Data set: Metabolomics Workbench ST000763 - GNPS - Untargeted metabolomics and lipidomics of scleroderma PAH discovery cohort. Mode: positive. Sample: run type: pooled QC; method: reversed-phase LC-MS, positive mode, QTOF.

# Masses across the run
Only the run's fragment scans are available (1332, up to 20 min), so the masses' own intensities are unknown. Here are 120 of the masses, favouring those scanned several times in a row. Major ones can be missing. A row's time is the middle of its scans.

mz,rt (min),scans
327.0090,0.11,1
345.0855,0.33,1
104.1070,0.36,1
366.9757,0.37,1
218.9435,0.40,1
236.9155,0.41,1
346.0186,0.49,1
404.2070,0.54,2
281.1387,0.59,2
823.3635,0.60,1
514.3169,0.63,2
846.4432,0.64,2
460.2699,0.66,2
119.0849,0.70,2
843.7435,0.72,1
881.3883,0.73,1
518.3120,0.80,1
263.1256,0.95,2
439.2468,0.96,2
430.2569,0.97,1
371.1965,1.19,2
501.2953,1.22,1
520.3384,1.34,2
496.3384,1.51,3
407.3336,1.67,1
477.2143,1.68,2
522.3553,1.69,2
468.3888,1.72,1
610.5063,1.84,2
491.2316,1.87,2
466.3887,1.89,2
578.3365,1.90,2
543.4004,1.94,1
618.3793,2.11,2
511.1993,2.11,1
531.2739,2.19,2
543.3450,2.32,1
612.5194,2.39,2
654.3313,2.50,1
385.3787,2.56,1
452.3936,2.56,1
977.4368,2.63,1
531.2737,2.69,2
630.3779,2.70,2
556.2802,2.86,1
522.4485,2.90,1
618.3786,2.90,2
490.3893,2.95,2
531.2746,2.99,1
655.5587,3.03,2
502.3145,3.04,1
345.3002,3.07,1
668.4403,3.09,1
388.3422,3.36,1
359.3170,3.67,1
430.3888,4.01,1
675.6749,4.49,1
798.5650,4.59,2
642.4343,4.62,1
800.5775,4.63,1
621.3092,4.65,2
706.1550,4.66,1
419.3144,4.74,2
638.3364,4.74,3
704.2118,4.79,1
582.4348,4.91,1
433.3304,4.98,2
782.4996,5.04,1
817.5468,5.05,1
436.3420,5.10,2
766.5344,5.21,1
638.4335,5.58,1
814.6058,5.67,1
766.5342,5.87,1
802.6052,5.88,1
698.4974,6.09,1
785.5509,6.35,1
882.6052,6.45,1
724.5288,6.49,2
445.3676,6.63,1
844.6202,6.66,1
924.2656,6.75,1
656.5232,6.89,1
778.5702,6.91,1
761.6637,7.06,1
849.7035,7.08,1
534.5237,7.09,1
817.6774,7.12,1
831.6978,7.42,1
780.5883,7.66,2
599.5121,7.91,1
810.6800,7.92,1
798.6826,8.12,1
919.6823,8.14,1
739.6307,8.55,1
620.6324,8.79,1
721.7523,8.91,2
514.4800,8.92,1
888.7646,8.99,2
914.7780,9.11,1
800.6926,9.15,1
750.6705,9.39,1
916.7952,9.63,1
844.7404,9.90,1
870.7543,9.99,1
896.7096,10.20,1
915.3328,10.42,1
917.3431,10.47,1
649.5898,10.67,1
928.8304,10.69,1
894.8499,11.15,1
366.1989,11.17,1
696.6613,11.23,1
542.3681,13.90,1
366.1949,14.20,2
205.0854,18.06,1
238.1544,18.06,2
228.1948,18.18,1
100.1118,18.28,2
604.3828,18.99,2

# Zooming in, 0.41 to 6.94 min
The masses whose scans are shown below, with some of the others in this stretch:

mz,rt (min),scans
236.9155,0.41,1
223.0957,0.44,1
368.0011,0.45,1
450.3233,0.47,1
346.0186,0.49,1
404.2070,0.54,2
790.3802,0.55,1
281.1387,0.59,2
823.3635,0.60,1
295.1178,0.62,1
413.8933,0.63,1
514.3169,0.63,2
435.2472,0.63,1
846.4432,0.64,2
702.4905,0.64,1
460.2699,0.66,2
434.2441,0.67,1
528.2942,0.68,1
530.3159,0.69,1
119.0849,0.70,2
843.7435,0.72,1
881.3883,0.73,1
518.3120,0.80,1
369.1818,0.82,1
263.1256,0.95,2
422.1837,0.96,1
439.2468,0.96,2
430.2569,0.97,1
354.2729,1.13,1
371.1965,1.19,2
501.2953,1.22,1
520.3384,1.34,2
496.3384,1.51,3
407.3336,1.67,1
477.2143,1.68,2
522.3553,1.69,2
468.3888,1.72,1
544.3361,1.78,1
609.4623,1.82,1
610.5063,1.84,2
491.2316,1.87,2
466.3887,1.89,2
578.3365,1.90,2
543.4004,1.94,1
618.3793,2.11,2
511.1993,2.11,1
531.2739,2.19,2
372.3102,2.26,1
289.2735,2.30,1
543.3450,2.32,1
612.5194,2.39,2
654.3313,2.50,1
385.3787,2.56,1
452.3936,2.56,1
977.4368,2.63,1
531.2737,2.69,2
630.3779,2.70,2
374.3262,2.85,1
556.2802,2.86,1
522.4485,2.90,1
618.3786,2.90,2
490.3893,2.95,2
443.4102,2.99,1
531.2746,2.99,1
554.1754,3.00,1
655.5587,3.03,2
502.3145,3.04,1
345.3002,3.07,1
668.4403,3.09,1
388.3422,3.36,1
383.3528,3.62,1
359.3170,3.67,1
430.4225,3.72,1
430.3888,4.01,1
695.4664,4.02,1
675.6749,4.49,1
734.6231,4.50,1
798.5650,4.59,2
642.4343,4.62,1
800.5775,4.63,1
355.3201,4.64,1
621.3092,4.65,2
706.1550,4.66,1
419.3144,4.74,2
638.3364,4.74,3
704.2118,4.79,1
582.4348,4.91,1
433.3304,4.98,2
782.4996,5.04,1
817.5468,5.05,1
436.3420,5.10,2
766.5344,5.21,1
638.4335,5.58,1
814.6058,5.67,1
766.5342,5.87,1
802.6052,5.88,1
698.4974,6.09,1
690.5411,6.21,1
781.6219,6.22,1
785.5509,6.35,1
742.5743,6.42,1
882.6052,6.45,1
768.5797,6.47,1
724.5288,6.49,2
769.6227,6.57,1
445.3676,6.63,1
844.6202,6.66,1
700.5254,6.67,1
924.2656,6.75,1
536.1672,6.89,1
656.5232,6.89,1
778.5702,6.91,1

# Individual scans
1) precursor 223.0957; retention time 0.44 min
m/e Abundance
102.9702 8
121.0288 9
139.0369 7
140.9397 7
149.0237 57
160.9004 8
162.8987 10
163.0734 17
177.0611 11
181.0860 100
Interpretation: C12H15O4+; most likely C12H14O4 as [M+H]+. No structure assigned. This scan alone may not settle the call.
Peak assignments:
121.0288: C7H5O2+
149.0237: C8H5O3+
181.0860: C10H13O3+

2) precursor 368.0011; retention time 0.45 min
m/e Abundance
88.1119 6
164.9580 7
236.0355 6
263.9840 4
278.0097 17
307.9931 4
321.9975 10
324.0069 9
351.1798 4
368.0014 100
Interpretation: Precursor loses CH2O2 to 321.9975. Small ions: 88.1119 C5H14N+. No formula scored well. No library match.

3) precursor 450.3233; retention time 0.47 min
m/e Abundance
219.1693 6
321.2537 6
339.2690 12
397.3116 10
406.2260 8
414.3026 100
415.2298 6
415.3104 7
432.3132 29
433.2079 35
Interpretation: [M+H]+ of C26H43NO5; a weak lead is glycodeoxycholic acid, CC(CCC(=O)NCC(=O)O)C1CCC2C3CCC4CC(O)CCC4(C)C3CC(O)C12C or something close to it. Likely class: Steroids and steroid derivatives.
Candidates for C26H43NO5 [M+H]+, with the chance of each:
34% glycodeoxycholic acid, CC(CCC(=O)NCC(=O)O)C1CCC2C3CCC4CC(O)CCC4(C)C3CC(O)C12C
66% none of these
Peak assignments:
339.2690: C24H35O+
414.3026: C26H40NO3+
432.3132: C26H42NO4+

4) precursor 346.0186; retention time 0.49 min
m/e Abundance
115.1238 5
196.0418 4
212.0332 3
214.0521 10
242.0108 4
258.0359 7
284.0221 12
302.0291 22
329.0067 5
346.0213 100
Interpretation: Likely metal adduct ion.

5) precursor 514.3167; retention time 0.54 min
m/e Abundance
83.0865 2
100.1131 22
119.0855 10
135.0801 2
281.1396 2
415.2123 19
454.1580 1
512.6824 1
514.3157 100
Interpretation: Small ions: 119.0855 C9H11+, 100.1131 C6H14N+, 83.0865 C6H11+. Formula candidates: C30H44NO6+ 0.43. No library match.

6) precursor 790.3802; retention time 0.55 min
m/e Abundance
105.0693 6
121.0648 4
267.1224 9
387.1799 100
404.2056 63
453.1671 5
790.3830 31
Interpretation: Best ion formula, uncertain: C44H56NO12+. Another ion of the same compound would help confirm this.
Peak assignments:
105.0693: C8H9+
267.1224: C14H19O5+
387.1799: C22H27O6+
790.3830: C44H56NO12+ (precursor)

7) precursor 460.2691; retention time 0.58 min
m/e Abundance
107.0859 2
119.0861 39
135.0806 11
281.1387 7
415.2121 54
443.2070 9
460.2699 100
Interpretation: Best ion formula, uncertain: C26H38NO6+.
Peak assignments:
119.0861: C9H11+
135.0806: C9H11O+
281.1387: C15H21O5+
415.2121: C24H31O6+
460.2699: C26H38NO6+ (precursor)

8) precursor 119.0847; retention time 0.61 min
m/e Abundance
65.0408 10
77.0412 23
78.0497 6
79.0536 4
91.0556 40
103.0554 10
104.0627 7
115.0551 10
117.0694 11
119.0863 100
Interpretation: Ion formula C9H11+; adduct and structure open.

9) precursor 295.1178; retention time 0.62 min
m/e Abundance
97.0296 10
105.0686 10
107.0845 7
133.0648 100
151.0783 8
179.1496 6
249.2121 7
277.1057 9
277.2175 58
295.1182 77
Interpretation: Ion formula C15H19O6+; adduct and structure open. This scan alone may not settle the call.
Peak assignments:
97.0296: C5H5O2+
133.0648: C9H9O+
295.1182: C15H19O6+ (precursor)

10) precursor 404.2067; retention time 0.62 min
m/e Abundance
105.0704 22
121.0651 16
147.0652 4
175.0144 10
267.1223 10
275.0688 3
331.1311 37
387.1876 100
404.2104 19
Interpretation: Best ion formula, uncertain: C22H30NO6+. Some main peaks are unassigned, so the spectrum may be mixed.

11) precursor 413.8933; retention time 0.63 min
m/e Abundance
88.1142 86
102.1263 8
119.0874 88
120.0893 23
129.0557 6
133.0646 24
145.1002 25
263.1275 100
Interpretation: Likely inorganic or metal-containing ion. This scan alone may not settle the call.

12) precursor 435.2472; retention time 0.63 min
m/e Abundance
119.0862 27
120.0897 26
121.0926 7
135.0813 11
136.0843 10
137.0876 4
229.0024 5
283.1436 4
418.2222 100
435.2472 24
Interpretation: Precursor loses NH3 to 418.2222. Formula candidates: C23H35N2O6+ 0.63; C18H35N4O8+ 0.14. If C23H35N2O6+: fragment formulas: 418.2222 C23H32NO6+, 135.0813 C9H11O+, 119.0862 C9H11+. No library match.

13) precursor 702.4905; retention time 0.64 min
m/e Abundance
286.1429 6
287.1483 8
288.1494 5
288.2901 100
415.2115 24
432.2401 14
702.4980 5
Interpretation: Formula candidates: C34H73NO11P+ 0.18; C41H68NO8+ 0.13; C39H69NNaO8+ 0.09. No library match.

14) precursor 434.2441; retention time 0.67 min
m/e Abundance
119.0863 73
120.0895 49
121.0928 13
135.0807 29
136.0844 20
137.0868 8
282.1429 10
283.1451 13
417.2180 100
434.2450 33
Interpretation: Best ion formula, uncertain: C26H32N3O3+. This scan alone may not settle the call.
Peak assignments:
119.0863: C9H11+
135.0807: C9H11O+
283.1451: C17H19N2O2+
417.2180: C26H29N2O3+
434.2450: C26H32N3O3+ (precursor)

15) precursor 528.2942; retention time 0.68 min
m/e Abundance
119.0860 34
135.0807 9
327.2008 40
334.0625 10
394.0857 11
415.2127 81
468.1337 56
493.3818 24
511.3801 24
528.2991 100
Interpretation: Small ions: 119.0860 C9H11+. No formula scored well. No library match.

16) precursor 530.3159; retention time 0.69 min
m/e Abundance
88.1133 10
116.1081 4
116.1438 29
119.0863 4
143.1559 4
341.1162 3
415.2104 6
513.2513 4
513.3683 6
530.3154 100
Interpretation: Small ions: 143.1559 C8H19N2+, 119.0863 C9H11+, 116.1438 C7H18N+, 116.1081 C6H14NO+, 88.1133 C5H14N+. No formula scored well. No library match.

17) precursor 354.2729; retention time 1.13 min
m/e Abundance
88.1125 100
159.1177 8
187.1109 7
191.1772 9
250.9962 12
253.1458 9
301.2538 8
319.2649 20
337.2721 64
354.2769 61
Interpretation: Formula candidates: C19H36N3O3+ 0.58. If right, neutral C19H35N3O3, [M+H]+. If C19H36N3O3+: assigned ions: 191.1772 C9H23N2O2+, 159.1177 C12H15+, 88.1125 C5H14N+. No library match.

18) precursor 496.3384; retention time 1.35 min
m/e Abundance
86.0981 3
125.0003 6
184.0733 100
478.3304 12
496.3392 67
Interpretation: Ion formula C24H51NO7P+; adduct and structure open. Likely class: Glycerophospholipids.
Peak assignments:
125.0003: C2H6O4P+
184.0733: C5H15NO4P+
478.3304: C24H49NO6P+
496.3392: C24H51NO7P+ (precursor)

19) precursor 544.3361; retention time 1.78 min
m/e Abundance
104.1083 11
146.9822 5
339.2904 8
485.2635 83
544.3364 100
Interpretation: C26H52NNaO7P+; most likely C26H52NO7P as [M+Na]+. No structure assigned.
Peak assignments:
104.1083: C5H14NO+
146.9822: C2H5NaO4P+
485.2635: C23H43NaO7P+
544.3364: C26H52NNaO7P+ (precursor)

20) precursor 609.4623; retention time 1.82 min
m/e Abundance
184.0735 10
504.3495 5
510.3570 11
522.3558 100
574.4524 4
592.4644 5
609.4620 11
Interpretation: Formula candidates: C38H61N2O4+ 0.23. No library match.

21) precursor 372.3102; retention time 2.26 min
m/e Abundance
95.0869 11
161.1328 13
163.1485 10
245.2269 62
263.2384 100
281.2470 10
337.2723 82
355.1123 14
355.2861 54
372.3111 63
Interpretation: Ion formula C21H42NO4+; adduct and structure open.
Peak assignments:
95.0869: C7H11+
161.1328: C12H17+
163.1485: C12H19+
245.2269: C18H29+
263.2384: C18H31O+
281.2470: C18H33O2+
337.2723: C21H37O3+
355.2861: C21H39O4+
372.3111: C21H42NO4+ (precursor)

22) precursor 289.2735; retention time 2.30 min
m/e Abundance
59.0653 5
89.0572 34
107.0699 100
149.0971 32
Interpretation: C17H37O3+; most likely C17H36O3 as [M+H]+. No structure assigned.
Candidates for C17H36O3 [M+H]+, with the chance of each:
41% 2-(2-tridecoxyethoxy)ethanol, CCCCCCCCCCCCCOCCOCCO
7% 2-[2-(11-methyldodecoxy)ethoxy]ethanol, CC(C)CCCCCCCCCCOCCOCCO
52% none of these
Peak assignments:
107.0699: C4H11O3+

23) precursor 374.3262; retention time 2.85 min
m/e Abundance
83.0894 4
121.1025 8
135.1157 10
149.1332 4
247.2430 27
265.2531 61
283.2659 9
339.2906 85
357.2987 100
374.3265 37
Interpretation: [M+NH4]+ of MG 18:1, C21H40O4.
Peak assignments:
121.1025: C9H13+
149.1332: C11H17+
247.2430: C18H31+
265.2531: C18H33O+
283.2659: C18H35O2+
339.2906: C21H39O3+
357.2987: C21H41O4+
374.3265: C21H44NO4+ (precursor)

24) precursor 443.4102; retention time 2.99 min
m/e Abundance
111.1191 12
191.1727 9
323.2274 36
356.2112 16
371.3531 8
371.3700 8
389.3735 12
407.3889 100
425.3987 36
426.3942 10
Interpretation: Ion formula C27H55O4+; adduct and structure open.
Peak assignments:
371.3531: C23H47O3+
371.3700: C27H47+
407.3889: C27H51O2+
425.3987: C27H53O3+

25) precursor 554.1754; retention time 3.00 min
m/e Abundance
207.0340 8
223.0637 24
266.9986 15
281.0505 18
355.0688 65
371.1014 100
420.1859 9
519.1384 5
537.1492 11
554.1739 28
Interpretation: Precursor loses NH3 to 537.1492. No formula scored well. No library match.

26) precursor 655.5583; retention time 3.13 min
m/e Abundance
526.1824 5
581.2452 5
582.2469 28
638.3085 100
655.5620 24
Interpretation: Best ion formula, uncertain: C38H75N2O6+. Another ion of the same compound would help confirm this. Some main peaks are unassigned, so the spectrum may be mixed.

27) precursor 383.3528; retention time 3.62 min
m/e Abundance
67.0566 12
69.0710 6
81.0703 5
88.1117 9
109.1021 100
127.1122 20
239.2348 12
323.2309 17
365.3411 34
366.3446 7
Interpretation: Ion formula C24H47O3+; adduct and structure open.
Peak assignments:
69.0710: C5H9+
81.0703: C6H9+
109.1021: C8H13+
127.1122: C8H15O+
365.3411: C24H45O2+

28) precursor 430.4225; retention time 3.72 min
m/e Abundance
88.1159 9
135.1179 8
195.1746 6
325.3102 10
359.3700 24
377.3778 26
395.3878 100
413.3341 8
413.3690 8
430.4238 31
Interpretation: C26H56NO3+; most likely C26H52O3 as [M+NH4]+. No structure assigned.
Candidates for C26H52O3 [M+NH4]+, with the chance of each:
5% 16-hydroxyhexacosanoic acid, CCCCCCCCCCC(O)CCCCCCCCCCCCCCC(=O)O
4% 17-hydroxyhexacosanoic acid, CCCCCCCCCC(O)CCCCCCCCCCCCCCCC(=O)O
4% 15-hydroxyhexacosanoic acid, CCCCCCCCCCCC(O)CCCCCCCCCCCCCC(=O)O
4% 14-hydroxyhexacosanoic acid, CCCCCCCCCCCCC(O)CCCCCCCCCCCCC(=O)O
4% 20-hydroxyhexacosanoic acid, CCCCCCC(O)CCCCCCCCCCCCCCCCCCC(=O)O
79% none of these
Peak assignments:
135.1179: C10H15+
195.1746: C13H23O+
359.3700: C26H47+
377.3778: C26H49O+
395.3878: C26H51O2+
430.4238: C26H56NO3+ (precursor)

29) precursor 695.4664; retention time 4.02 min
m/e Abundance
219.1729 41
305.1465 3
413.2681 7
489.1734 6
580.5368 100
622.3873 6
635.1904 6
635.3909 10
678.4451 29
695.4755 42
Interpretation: Best ion formula, uncertain: C40H63N4O6+.

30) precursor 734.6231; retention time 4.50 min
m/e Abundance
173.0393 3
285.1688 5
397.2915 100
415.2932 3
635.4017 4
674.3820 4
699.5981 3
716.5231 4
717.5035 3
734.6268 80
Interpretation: Formula candidates: C45H84NO6+ 0.09. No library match.

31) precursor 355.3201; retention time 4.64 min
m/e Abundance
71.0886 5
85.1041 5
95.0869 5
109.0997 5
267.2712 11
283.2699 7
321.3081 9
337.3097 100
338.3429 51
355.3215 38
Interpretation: Ion formula C22H43O3+; adduct and structure open. Another ion of the same compound would help confirm this.
Peak assignments:
95.0869: C7H11+
337.3097: C22H41O2+
355.3215: C22H43O3+ (precursor)

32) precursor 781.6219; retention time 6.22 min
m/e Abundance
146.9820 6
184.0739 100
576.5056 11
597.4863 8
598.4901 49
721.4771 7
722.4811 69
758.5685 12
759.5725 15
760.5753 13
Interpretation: [M+H]+ of SM 40:4;O2, C45H85N2O6P.

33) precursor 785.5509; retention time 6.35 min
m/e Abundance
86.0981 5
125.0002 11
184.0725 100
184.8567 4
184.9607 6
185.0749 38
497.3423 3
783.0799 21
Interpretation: Best ion formula, uncertain: C42H78N2O9P+.
Peak assignments:
125.0002: C2H6O4P+
184.0725: C5H15NO4P+

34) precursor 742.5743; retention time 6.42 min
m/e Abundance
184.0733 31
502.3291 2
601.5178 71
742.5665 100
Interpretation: Formula candidates: C42H81NO7P+ 0.57. If right, neutral C42H80NO7P, [M+H]+. If C42H81NO7P+: assigned product ions: 601.5178 C39H69O4+, 184.0733 C5H15NO4P+. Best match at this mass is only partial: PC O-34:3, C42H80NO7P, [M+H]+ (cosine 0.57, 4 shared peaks).

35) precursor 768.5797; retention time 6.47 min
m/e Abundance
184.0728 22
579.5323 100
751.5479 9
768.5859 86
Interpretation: No formula scored well. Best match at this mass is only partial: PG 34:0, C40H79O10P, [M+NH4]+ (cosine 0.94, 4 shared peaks).

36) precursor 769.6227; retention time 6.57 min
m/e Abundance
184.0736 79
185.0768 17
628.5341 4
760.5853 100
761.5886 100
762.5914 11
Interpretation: Formula only (level 4): ion C44H86N2O6P+; adduct uncertain.
Peak assignments:
184.0736: C5H15NO4P+

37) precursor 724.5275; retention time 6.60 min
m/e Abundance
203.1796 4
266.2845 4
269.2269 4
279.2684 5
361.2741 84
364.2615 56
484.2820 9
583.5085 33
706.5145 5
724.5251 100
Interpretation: A weak lead: PE O-36:5, C41H74NO7P, [M+H]+.
Peak assignments:
203.1796: C15H23+
266.2845: C18H36N+
269.2269: C20H29+
279.2684: C19H35O+
361.2741: C23H37O3+
364.2615: C18H39NO4P+
484.2820: C25H43NO6P+
583.5085: C39H67O3+
706.5145: C41H73NO6P+
724.5251: C41H75NO7P+ (precursor)

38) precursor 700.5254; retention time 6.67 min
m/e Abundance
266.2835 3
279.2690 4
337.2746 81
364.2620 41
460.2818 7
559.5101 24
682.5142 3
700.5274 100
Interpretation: A weak lead: PE O-34:3, C39H74NO7P, [M+H]+.
Peak assignments:
279.2690: C19H35O+
337.2746: C21H37O3+
460.2818: C23H43NO6P+
559.5101: C37H67O3+
700.5274: C39H75NO7P+ (precursor)

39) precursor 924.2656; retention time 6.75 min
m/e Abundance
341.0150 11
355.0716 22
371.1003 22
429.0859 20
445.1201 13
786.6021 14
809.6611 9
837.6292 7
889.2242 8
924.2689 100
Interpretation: Likely siloxane background ion. This scan alone may not settle the call.

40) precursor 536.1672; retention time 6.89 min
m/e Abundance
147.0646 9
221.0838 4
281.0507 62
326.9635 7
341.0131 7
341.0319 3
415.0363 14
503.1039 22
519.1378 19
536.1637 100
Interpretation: Likely siloxane background ion.

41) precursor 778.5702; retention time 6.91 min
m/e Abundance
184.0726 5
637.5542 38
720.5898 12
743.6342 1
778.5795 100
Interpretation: Ion formula C45H81NO7P+; adduct and structure open.

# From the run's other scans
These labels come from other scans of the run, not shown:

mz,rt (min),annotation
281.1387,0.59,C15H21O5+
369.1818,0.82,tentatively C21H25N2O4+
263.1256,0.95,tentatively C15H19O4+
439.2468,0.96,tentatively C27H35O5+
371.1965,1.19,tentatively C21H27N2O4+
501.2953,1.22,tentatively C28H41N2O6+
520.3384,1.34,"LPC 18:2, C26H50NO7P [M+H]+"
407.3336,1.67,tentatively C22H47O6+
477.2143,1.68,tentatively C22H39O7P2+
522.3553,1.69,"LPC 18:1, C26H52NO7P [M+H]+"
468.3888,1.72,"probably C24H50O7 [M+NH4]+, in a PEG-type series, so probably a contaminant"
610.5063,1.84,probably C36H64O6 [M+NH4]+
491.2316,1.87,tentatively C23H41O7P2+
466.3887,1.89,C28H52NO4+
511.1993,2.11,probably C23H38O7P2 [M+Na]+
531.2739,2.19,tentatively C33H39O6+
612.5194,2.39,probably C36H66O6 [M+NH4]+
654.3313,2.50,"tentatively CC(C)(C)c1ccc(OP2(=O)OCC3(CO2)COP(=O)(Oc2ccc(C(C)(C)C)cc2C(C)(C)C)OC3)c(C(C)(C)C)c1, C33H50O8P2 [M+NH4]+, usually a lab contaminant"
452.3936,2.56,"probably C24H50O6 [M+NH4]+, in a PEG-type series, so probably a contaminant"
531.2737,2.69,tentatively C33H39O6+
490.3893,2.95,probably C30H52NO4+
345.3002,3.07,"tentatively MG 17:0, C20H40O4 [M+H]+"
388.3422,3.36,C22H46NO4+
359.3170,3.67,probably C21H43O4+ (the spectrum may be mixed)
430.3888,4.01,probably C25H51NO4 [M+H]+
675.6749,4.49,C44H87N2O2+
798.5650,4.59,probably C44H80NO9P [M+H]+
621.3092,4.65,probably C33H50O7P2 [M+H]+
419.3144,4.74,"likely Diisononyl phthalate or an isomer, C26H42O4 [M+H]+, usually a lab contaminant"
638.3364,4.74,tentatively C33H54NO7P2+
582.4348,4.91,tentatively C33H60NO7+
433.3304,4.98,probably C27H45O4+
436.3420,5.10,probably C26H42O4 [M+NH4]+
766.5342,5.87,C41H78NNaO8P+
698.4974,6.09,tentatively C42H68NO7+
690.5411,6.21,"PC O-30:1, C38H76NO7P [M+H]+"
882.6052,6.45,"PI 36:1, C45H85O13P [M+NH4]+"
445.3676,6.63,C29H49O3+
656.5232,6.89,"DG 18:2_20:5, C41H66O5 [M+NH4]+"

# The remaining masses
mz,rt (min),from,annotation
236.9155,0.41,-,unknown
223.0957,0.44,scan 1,probably C12H14O4 [M+H]+
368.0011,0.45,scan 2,unknown
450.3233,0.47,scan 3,"tentatively glycodeoxycholic acid or an isomer, C26H43NO5 [M+H]+"
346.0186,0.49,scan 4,probably a metal adduct ion
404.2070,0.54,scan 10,tentatively C22H30NO6+ (the spectrum may be mixed)
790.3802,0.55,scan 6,tentatively C44H56NO12+
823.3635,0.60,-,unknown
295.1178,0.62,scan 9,probably C15H19O6+
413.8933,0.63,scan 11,probably an inorganic or metal-containing ion
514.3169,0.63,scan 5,unknown
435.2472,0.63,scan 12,unknown
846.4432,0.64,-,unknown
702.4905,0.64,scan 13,unknown
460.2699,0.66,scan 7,tentatively C26H38NO6+
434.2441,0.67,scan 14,tentatively C26H32N3O3+
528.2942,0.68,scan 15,unknown
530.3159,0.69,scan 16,unknown
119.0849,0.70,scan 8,probably C9H11+
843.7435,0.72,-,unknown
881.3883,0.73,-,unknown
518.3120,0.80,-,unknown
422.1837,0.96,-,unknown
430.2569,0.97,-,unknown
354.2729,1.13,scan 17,unknown
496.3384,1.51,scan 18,C24H51NO7P+
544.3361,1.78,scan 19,probably C26H52NO7P [M+Na]+
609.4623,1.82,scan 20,unknown
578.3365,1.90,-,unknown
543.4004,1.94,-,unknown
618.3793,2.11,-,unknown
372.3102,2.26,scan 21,C21H42NO4+
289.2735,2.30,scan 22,probably C17H36O3 [M+H]+
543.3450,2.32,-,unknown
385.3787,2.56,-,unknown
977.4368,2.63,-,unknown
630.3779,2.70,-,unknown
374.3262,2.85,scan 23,"MG 18:1, C21H40O4 [M+NH4]+"
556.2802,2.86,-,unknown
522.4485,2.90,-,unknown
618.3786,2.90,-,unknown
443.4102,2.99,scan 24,C27H55O4+
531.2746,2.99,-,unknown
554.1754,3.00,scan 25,unknown
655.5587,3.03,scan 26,tentatively C38H75N2O6+ (the spectrum may be mixed)
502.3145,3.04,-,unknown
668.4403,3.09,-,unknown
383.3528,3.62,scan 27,C24H47O3+
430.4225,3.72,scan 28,probably C26H52O3 [M+NH4]+
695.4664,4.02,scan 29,tentatively C40H63N4O6+
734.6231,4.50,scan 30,unknown
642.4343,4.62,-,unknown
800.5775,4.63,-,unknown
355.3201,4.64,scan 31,probably C22H43O3+
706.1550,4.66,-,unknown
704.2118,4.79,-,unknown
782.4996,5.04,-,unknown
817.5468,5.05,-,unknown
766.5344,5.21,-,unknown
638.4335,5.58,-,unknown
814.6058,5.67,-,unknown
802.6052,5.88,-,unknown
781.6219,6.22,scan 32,"likely SM 40:4;O2, C45H85N2O6P [M+H]+"
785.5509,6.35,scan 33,tentatively C42H78N2O9P+
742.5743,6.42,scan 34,unknown
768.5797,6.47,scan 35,unknown
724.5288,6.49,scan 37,"tentatively PE O-36:5, C41H74NO7P [M+H]+"
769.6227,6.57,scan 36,C44H86N2O6P+
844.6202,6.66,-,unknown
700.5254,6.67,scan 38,"tentatively PE O-34:3, C39H74NO7P [M+H]+"
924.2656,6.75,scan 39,probably a siloxane background ion
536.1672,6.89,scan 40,probably a siloxane background ion
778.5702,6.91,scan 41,probably C45H81NO7P+